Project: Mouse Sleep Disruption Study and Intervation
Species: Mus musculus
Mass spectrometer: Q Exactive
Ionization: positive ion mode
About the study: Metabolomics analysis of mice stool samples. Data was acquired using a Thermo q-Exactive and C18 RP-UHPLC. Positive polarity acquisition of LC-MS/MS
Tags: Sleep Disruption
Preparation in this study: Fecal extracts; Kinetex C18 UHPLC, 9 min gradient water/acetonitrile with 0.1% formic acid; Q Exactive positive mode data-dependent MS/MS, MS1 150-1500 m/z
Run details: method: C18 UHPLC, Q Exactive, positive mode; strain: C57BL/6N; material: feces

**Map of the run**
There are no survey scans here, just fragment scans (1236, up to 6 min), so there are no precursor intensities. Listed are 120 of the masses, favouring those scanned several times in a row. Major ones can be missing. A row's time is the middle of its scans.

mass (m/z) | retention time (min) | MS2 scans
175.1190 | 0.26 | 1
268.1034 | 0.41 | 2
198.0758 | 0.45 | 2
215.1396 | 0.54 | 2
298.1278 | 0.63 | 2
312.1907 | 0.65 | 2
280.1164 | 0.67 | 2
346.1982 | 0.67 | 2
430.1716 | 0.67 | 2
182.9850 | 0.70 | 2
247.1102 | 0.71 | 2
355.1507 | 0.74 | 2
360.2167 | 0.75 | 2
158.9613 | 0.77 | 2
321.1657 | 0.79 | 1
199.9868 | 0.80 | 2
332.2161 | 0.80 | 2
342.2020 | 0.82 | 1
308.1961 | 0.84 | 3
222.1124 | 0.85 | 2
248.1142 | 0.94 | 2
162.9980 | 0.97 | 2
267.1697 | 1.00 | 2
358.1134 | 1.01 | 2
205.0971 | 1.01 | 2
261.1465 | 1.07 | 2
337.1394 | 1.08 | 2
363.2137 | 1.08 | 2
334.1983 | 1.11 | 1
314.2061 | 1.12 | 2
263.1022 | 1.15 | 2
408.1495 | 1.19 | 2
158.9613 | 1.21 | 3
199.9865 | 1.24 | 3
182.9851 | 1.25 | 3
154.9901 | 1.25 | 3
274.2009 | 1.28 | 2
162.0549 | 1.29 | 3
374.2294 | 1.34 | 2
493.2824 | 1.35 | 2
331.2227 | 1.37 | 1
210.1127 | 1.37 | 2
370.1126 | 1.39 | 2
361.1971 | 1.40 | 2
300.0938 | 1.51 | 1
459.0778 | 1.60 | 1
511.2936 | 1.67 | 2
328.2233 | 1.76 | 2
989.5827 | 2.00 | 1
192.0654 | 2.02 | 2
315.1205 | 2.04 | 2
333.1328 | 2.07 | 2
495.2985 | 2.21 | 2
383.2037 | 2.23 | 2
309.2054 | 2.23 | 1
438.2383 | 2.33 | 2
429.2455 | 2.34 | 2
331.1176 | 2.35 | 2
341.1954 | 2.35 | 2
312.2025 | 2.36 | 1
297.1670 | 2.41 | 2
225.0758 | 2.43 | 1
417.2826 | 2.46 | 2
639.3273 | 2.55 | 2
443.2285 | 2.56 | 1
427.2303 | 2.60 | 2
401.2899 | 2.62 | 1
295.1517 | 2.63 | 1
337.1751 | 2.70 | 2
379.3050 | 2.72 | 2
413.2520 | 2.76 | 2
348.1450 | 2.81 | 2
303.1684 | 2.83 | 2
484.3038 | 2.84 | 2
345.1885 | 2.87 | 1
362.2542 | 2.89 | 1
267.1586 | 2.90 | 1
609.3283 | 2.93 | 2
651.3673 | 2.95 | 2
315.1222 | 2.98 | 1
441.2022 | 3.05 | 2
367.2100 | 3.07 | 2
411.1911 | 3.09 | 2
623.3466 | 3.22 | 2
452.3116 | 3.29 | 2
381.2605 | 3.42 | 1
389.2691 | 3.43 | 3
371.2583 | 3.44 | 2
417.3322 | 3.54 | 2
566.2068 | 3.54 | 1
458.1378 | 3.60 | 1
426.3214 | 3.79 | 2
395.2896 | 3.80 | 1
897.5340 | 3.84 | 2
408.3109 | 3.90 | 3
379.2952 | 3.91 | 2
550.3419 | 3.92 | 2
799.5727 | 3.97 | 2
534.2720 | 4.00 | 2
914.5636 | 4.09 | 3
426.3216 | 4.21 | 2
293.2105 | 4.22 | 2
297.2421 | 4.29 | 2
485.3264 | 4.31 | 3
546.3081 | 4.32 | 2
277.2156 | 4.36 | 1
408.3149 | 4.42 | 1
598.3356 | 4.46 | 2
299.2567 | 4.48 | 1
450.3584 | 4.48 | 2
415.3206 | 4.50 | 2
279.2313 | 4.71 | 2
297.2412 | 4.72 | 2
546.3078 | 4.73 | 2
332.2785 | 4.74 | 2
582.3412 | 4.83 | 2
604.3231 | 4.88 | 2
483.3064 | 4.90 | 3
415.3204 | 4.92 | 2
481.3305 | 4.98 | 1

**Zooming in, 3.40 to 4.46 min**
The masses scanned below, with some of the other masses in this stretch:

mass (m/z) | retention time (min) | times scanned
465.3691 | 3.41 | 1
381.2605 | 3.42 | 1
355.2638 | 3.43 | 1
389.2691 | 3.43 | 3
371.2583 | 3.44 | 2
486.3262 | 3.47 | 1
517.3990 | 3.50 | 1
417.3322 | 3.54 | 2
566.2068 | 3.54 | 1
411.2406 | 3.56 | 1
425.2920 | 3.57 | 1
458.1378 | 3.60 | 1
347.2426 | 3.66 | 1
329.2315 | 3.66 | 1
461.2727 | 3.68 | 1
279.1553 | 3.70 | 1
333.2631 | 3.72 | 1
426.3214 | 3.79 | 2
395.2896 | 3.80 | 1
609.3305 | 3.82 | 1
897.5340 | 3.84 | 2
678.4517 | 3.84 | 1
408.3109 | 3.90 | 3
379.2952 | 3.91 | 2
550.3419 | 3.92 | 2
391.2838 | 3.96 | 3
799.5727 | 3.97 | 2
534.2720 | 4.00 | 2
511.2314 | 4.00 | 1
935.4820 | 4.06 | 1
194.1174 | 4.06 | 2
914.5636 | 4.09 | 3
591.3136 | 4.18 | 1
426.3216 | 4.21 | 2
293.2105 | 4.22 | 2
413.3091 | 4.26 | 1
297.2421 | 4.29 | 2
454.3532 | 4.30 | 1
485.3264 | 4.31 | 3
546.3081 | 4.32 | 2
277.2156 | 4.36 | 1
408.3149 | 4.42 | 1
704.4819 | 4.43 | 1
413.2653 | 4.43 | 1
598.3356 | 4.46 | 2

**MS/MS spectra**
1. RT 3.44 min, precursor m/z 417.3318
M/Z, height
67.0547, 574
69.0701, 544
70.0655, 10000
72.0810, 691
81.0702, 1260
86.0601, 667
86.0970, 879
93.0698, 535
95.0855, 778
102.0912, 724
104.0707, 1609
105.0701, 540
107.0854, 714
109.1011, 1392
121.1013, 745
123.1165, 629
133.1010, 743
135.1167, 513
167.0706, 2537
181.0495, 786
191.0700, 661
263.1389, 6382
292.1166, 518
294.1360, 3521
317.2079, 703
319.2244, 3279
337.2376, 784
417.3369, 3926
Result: C22H45N2O5+; most likely C22H44N2O5 as [M+H]+. No structure assigned. This scan alone may not settle the call. Estimated probability 0.78.
Peak formulas, by exact mass:
- 67.0547: C5H7+
- 69.0701: C5H9+
- 70.0655: C4H8N+
- 72.0810: C4H10N+
- 81.0702: C6H9+
- 86.0601: C4H8NO+
- 86.0970: C5H12N+
- 93.0698: C7H9+
- 95.0855: C7H11+
- 102.0912: C5H12NO+
- 104.0707: C4H10NO2+
- 105.0701: C8H9+
- 107.0854: C8H11+
- 109.1011: C8H13+
- 121.1013: C9H13+
- 123.1165: C9H15+
- 133.1010: C10H13+
- 135.1167: C10H15+
- 167.0706: C9H11O3+
- 181.0495: C9H9O4+
- 191.0700: C11H11O3+
- 317.2079: C15H29N2O5+
- 319.2244: C15H31N2O5+ loss of C7H14
- 417.3369: C22H45N2O5+ precursor

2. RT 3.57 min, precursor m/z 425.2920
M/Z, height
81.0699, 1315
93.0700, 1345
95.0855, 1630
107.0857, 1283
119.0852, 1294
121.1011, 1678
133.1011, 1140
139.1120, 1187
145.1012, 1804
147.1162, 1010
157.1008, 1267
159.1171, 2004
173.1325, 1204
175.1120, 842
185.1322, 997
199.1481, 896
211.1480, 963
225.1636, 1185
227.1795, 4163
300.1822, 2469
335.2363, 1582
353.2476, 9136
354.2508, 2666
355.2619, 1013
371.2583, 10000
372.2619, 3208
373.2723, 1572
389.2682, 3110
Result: C24H41O6+; most likely C24H40O6 as [M+H]+. No structure assigned. Estimated probability 0.93. Likely class: Steroids and steroid derivatives.
Peak formulas, by exact mass:
- 81.0699: C6H9+
- 93.0700: C7H9+
- 95.0855: C7H11+
- 107.0857: C8H11+
- 119.0852: C9H11+
- 121.1011: C9H13+
- 133.1011: C10H13+
- 139.1120: C9H15O+
- 145.1012: C11H13+
- 147.1162: C11H15+
- 157.1008: C12H13+
- 159.1171: C12H15+
- 173.1325: C13H17+
- 175.1120: C12H15O+
- 185.1322: C14H17+
- 199.1481: C15H19+
- 211.1480: C16H19+
- 225.1636: C17H21+
- 227.1795: C17H23+
- 335.2363: C24H31O+
- 353.2476: C24H33O2+
- 371.2583: C24H35O3+ loss of 3 H2O
- 389.2682: C24H37O4+ loss of 2 H2O
Possible structures for C24H40O6 [M+H]+ (probability):
- 0.17 CC(CCC(=O)O)C1CCC2C3C(O)C(O)C4CC(O)CCC4(C)C3CC(O)C12C
- 0.12 CC(CCC(=O)O)C1(O)CCC2C3C(O)CC4CC(O)CCC4(C)C3CC(O)C21C
- 0.08 CC(CCC(=O)O)C1C(O)CC2C3C(O)CC4CC(O)CCC4(C)C3CC(O)C21C
- 0.08 1beta-Hydroxycholic acid, CC(CCC(=O)O)C1CCC2C3C(O)CC4CC(O)CC(O)C4(C)C3CC(O)C12C
- 0.55 other

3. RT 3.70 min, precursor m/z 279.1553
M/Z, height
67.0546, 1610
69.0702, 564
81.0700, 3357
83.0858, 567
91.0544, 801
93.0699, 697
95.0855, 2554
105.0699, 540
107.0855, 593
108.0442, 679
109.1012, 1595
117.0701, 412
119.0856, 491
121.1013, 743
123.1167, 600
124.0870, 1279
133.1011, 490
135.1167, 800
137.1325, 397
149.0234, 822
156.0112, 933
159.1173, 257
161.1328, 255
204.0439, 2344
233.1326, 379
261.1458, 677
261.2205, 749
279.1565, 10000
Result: Tentative composition C14H24NaO4+. Estimated probability 0.59.
Peak formulas, by exact mass:
- 67.0546: C5H7+
- 69.0702: C5H9+
- 81.0700: C6H9+
- 83.0858: C6H11+
- 91.0544: C7H7+
- 93.0699: C7H9+
- 95.0855: C7H11+
- 105.0699: C8H9+
- 107.0855: C8H11+
- 109.1012: C8H13+
- 117.0701: C9H9+
- 119.0856: C9H11+
- 121.1013: C9H13+
- 123.1167: C9H15+
- 133.1011: C10H13+
- 135.1167: C10H15+
- 137.1325: C10H17+
- 159.1173: C12H15+
- 161.1328: C12H17+
- 261.1458: C14H22NaO3+ loss of H2O
- 279.1565: C14H24NaO4+ precursor

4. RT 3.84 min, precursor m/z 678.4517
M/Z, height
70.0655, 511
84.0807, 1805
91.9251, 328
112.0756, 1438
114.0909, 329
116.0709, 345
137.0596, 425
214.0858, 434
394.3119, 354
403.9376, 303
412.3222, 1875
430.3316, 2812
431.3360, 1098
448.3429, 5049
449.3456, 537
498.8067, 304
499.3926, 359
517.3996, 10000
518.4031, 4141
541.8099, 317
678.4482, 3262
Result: Small ions: 84.0807 C5H10N+, 70.0655 C4H8N+. Tentative formulas, best first: C38H65NO7P+, score 0.11. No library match.

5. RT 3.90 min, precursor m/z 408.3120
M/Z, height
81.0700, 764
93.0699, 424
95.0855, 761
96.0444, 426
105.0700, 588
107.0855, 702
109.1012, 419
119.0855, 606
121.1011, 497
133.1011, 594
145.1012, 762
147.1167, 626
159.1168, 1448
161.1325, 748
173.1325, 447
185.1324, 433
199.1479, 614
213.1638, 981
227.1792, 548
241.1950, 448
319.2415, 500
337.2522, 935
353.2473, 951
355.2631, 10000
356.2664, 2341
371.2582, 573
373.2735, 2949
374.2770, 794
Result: [M+NH4]+ of C24H38O4; a weak lead is 7alpha-hydroxy-3-oxo-5beta-cholan-24-oate, CC(CCC(=O)O)C1CCC2C3C(O)CC4CC(=O)CCC4(C)C3CCC12C or something close to it. Estimated probability 0.68.
Peak formulas, by exact mass:
- 81.0700: C6H9+
- 93.0699: C7H9+
- 95.0855: C7H11+
- 105.0700: C8H9+
- 107.0855: C8H11+
- 109.1012: C8H13+
- 119.0855: C9H11+
- 121.1011: C9H13+
- 133.1011: C10H13+
- 145.1012: C11H13+
- 147.1167: C11H15+
- 159.1168: C12H15+
- 161.1325: C12H17+
- 173.1325: C13H17+
- 185.1324: C14H17+
- 199.1479: C15H19+
- 213.1638: C16H21+
- 319.2415: C24H31+
- 337.2522: C24H33O+
- 355.2631: C24H35O2+ loss of 2 H2O + NH3
- 373.2735: C24H37O3+ loss of H2O + NH3

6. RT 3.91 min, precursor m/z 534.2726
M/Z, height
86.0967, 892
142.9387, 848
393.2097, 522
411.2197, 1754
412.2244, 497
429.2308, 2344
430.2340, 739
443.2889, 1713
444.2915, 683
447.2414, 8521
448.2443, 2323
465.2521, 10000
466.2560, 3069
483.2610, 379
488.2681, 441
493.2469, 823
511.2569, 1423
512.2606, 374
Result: Small ions: 86.0967 C5H12N+. Tentative formulas, best first: C25H44NO9S+, score 0.34. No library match.

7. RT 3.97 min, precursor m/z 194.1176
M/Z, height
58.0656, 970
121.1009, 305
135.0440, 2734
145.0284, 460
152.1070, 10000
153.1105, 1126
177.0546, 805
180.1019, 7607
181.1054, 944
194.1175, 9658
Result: Tentative composition C11H16NO2+. Estimated probability 0.74.
Peak formulas, by exact mass:
- 58.0656: C3H8N+
- 135.0440: C8H7O2+ loss of C3H9N
- 152.1070: C9H14NO+ loss of C2H2O
- 180.1019: C10H14NO2+ loss of CH2
- 194.1175: C11H16NO2+ precursor

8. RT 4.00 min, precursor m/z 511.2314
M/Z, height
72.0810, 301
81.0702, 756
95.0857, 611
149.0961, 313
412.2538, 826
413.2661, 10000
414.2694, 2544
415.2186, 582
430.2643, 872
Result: C24H40NaO8S+; most likely C24H40O8S as [M+Na]+. No structure assigned. Estimated probability 0.93.
Peak formulas, by exact mass:
- 81.0702: C6H9+
- 95.0857: C7H11+
- 413.2661: C24H38NaO4+ loss of H2O4S

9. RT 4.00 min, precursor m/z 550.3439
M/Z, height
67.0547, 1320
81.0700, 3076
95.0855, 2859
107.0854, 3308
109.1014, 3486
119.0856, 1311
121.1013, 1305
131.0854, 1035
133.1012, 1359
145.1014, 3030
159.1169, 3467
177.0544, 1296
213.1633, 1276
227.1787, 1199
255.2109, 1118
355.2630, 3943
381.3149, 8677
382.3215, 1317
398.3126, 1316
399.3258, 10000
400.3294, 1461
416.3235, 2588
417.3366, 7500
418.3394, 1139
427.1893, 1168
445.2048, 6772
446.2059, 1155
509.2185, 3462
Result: Composition C27H52NO8S+; not identified further.

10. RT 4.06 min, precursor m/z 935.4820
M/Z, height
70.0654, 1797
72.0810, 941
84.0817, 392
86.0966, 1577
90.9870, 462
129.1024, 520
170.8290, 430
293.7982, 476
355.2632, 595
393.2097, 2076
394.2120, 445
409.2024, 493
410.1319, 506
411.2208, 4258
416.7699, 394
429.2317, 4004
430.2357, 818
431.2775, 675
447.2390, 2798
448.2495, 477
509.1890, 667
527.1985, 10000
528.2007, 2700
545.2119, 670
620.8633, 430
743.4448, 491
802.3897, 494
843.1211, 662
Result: Small ions: 86.0966 C5H12N+, 72.0810 C4H10N+, 70.0654 C4H8N+. Formula: undetermined. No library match.

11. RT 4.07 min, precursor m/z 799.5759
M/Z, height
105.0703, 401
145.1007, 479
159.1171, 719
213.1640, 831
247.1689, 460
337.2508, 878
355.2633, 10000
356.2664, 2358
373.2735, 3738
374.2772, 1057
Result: Tentative composition C48H79O9+. This ion alone may not settle the call. Estimated probability 0.78.
Peak formulas, by exact mass:
- 105.0703: C8H9+
- 145.1007: C11H13+
- 159.1171: C12H15+
- 213.1640: C16H21+
- 247.1689: C16H23O2+
- 337.2508: C24H33O+
- 355.2633: C24H35O2+
- 373.2735: C24H37O3+

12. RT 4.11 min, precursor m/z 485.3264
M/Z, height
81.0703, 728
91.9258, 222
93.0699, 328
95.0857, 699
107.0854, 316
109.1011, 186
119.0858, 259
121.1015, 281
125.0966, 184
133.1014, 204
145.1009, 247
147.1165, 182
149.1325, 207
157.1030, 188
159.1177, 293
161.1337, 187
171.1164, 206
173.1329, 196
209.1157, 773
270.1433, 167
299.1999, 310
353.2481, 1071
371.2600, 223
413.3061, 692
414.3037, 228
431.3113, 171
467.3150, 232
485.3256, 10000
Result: Neutral losses: H2O to 467.3150. Small ions: 173.1329 C13H17+, 171.1164 C13H15+, 159.1177 C12H15+, 149.1325 C11H17+, 147.1165 C11H15+, 145.1009 C11H13+, 133.1014 C10H13+, 125.0966 C8H13O+, 121.1015 C9H13+, 119.0858 C9H11+, 109.1011 C8H13+, 107.0854 C8H11+, 95.0857 C7H11+, 93.0699 C7H9+, 81.0703 C6H9+. Formula: undetermined. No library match.

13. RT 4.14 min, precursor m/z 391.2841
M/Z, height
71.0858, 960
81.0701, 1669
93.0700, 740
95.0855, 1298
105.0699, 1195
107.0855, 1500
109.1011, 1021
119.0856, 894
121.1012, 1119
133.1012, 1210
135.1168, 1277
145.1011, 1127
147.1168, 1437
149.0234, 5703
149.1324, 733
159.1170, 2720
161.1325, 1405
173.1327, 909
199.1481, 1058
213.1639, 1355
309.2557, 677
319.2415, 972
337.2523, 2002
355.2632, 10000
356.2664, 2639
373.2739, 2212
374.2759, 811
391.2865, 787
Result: [M+H]+ of C24H38O4; probably 12-Ketolithocholic acid, CC(CCC(=O)O)C1CCC2C3CCC4CC(O)CCC4(C)C3CC(=O)C12C or a near isomer. Estimated probability 0.73. Likely class: Steroids and steroid derivatives.
Peak formulas, by exact mass:
- 71.0858: C5H11+
- 81.0701: C6H9+
- 93.0700: C7H9+
- 95.0855: C7H11+
- 105.0699: C8H9+
- 107.0855: C8H11+
- 109.1011: C8H13+
- 119.0856: C9H11+
- 121.1012: C9H13+
- 133.1012: C10H13+
- 135.1168: C10H15+
- 145.1011: C11H13+
- 147.1168: C11H15+
- 149.0234: C8H5O3+
- 149.1324: C11H17+
- 159.1170: C12H15+
- 161.1325: C12H17+
- 173.1327: C13H17+
- 199.1481: C15H19+
- 213.1639: C16H21+
- 309.2557: C23H33+
- 319.2415: C24H31+
- 337.2523: C24H33O+ loss of 3 H2O
- 355.2632: C24H35O2+ loss of 2 H2O
- 373.2739: C24H37O3+ loss of H2O
- 391.2865: C24H39O4+ precursor
Possible structures for C24H38O4 [M+H]+ (probability):
- 0.28 12-Ketolithocholic acid, CC(CCC(=O)O)C1CCC2C3CCC4CC(O)CCC4(C)C3CC(=O)C12C
- 0.12 3beta-Hydroxy-11-oxo-5beta-cholan-24-oic Acid, CC(CCC(=O)O)C1CCC2C3CCC4CC(O)CCC4(C)C3C(=O)CC12C
- 0.06 3alpha,7beta-Dihydroxy-5beta-chol-22-en-24-oic Acid, CC(C=CC(=O)O)C1CCC2C3C(O)CC4CC(O)CCC4(C)C3CCC12C
- 0.05 7beta-Hydroxy-12-oxo-5beta-cholan-24-oic Acid, CC(CCC(=O)O)C1CCC2C3C(O)CC4CCCCC4(C)C3CC(=O)C12C
- 0.49 other

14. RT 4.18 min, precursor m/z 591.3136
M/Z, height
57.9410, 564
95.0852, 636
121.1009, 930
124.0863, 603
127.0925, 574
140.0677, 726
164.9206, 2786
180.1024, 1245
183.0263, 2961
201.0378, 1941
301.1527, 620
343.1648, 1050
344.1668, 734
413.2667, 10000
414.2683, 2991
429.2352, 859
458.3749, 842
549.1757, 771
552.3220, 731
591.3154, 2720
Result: C30H48NaO10+; most likely C30H48O10 as [M+Na]+. No structure assigned. Estimated probability 0.87. Likely class: Steroids and steroid derivatives. This ion alone may not settle the call.
Peak formulas, by exact mass:
- 95.0852: C7H11+
- 121.1009: C9H13+
- 183.0263: C6H8NaO5+
- 201.0378: C6H10NaO6+
- 591.3154: C30H48NaO10+ precursor

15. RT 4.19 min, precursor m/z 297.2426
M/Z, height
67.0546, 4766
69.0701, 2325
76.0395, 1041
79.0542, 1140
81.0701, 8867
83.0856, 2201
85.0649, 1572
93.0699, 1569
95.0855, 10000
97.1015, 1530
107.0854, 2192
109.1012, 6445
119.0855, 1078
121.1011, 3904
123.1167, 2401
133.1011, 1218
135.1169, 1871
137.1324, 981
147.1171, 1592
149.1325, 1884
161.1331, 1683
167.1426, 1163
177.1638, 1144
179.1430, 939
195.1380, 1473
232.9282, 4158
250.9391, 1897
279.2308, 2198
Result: A weak lead: FA 18:1;O2, C18H34O4, [M+H-H2O]+. Estimated probability 0.54.
Peak formulas, by exact mass:
- 67.0546: C5H7+
- 69.0701: C5H9+
- 79.0542: C6H7+
- 81.0701: C6H9+
- 83.0856: C6H11+
- 85.0649: C5H9O+
- 93.0699: C7H9+
- 95.0855: C7H11+
- 97.1015: C7H13+
- 107.0854: C8H11+
- 109.1012: C8H13+
- 119.0855: C9H11+
- 121.1011: C9H13+
- 123.1167: C9H15+
- 133.1011: C10H13+
- 135.1169: C10H15+
- 137.1324: C10H17+
- 147.1171: C11H15+
- 149.1325: C11H17+
- 161.1331: C12H17+
- 167.1426: C11H19O+
- 177.1638: C13H21+
- 179.1430: C12H19O+
- 195.1380: C12H19O2+
- 279.2308: C18H31O2+ loss of H2O

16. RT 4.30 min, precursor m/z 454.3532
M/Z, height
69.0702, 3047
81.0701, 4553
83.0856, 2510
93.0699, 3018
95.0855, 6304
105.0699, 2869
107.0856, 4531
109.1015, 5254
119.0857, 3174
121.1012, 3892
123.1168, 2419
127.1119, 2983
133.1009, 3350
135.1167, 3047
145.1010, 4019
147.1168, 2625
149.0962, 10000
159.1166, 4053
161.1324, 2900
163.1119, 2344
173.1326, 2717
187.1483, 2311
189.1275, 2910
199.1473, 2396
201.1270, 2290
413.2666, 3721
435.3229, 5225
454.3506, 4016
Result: Tentative composition C26H48NO5+. Estimated probability 0.67.
Peak formulas, by exact mass:
- 69.0702: C5H9+
- 81.0701: C6H9+
- 83.0856: C6H11+
- 93.0699: C7H9+
- 95.0855: C7H11+
- 105.0699: C8H9+
- 107.0856: C8H11+
- 109.1015: C8H13+
- 119.0857: C9H11+
- 121.1012: C9H13+
- 123.1168: C9H15+
- 127.1119: C8H15O+
- 133.1009: C10H13+
- 135.1167: C10H15+
- 145.1010: C11H13+
- 147.1168: C11H15+
- 149.0962: C10H13O+
- 159.1166: C12H15+
- 161.1324: C12H17+
- 163.1119: C11H15O+
- 173.1326: C13H17+
- 187.1483: C14H19+
- 189.1275: C13H17O+
- 199.1473: C15H19+
- 201.1270: C14H17O+
- 454.3506: C26H48NO5+ precursor

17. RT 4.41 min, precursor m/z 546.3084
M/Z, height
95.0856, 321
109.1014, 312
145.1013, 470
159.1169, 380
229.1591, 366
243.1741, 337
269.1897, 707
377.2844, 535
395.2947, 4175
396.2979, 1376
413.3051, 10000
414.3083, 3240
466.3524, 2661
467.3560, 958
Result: Composition C27H48NO8S+; not identified further.

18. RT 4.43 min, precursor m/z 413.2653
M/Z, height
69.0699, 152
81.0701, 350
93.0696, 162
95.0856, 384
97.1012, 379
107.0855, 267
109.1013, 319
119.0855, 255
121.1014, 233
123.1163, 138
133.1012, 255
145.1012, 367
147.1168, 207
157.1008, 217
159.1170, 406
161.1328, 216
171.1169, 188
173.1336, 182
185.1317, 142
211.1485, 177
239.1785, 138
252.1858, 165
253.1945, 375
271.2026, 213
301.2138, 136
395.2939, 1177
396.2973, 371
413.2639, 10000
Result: C24H38NaO4+; most likely C24H38O4 as [M+Na]+. No structure assigned. Estimated probability 0.73.
Peak formulas, by exact mass:
- 69.0699: C5H9+
- 81.0701: C6H9+
- 93.0696: C7H9+
- 95.0856: C7H11+
- 97.1012: C7H13+
- 107.0855: C8H11+
- 109.1013: C8H13+
- 119.0855: C9H11+
- 121.1014: C9H13+
- 123.1163: C9H15+
- 133.1012: C10H13+
- 145.1012: C11H13+
- 147.1168: C11H15+
- 157.1008: C12H13+
- 159.1170: C12H15+
- 161.1328: C12H17+
- 171.1169: C13H15+
- 185.1317: C14H17+
- 211.1485: C16H19+
- 253.1945: C19H25+
- 271.2026: C17H28NaO+
- 301.2138: C18H30NaO2+
- 413.2639: C24H38NaO4+ precursor
Possible structures for C24H38O4 [M+Na]+ (probability):
- 0.09 12-Ketolithocholic acid, CC(CCC(=O)O)C1CCC2C3CCC4CC(O)CCC4(C)C3CC(=O)C12C
- 0.06 CC(CCC(=O)O)C1CCC2C3CC(=O)C4CC(O)CCC4(C)C3CCC12C
- 0.05 3a,7k-chenodeoxy-cholic-acid, CC(CCC(=O)O)C1CCC2C3C(=O)CC4CC(O)CCC4(C)C3CCC12C
- 0.80 other

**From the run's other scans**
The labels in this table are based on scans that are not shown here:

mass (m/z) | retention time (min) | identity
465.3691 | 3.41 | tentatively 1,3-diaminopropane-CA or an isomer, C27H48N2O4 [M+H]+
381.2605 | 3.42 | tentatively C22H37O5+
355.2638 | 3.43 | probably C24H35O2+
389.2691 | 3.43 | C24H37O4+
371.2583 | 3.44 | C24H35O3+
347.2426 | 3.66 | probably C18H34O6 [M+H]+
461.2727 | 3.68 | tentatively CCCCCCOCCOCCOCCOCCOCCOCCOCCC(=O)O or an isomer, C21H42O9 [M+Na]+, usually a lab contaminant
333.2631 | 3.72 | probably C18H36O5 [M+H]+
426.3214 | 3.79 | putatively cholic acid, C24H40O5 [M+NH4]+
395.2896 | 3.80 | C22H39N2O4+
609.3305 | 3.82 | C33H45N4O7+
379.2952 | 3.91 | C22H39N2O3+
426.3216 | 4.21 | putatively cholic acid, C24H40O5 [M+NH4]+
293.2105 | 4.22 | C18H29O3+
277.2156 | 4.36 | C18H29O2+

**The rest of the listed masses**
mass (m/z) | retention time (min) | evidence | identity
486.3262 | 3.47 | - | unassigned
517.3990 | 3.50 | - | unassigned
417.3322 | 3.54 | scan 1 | probably C22H44N2O5 [M+H]+
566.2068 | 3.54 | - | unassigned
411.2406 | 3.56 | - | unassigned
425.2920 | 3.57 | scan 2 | probably C24H40O6 [M+H]+
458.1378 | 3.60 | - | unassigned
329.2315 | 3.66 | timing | probably [M+H-H2O]+ of the molecule that gives 347.2426 (C18H34O6)
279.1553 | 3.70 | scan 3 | tentatively C14H24NaO4+
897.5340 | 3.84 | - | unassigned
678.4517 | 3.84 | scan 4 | unassigned
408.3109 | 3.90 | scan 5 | tentatively 7alpha-hydroxy-3-oxo-5beta-cholan-24-oate or an isomer, C24H38O4 [M+NH4]+
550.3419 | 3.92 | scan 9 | probably C27H52NO8S+
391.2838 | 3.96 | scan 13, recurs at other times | likely 12-Ketolithocholic acid or an isomer, C24H38O4 [M+H]+ (perhaps background, or a peak's tail)
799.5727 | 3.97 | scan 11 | tentatively C48H79O9+
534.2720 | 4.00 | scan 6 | unassigned
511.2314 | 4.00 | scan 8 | probably C24H40O8S [M+Na]+
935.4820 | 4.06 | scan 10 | unassigned
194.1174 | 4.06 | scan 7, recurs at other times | tentatively C11H16NO2+ (perhaps background, or a peak's tail)
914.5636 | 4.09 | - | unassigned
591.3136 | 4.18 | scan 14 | probably C30H48O10 [M+Na]+
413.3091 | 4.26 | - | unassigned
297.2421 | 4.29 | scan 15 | tentatively FA 18:1;O2, C18H34O4 [M+H-H2O]+
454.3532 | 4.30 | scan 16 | tentatively C26H48NO5+
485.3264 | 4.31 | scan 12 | unassigned
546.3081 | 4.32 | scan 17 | probably C27H48NO8S+
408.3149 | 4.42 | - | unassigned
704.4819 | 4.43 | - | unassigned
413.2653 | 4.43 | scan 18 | probably C24H38O4 [M+Na]+
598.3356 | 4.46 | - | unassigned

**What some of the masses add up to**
- At 3.66 min, 2 masses probably come from one molecule, C18H34O6: 347.2426 [M+H]+ and 329.2315 [M+H-H2O]+.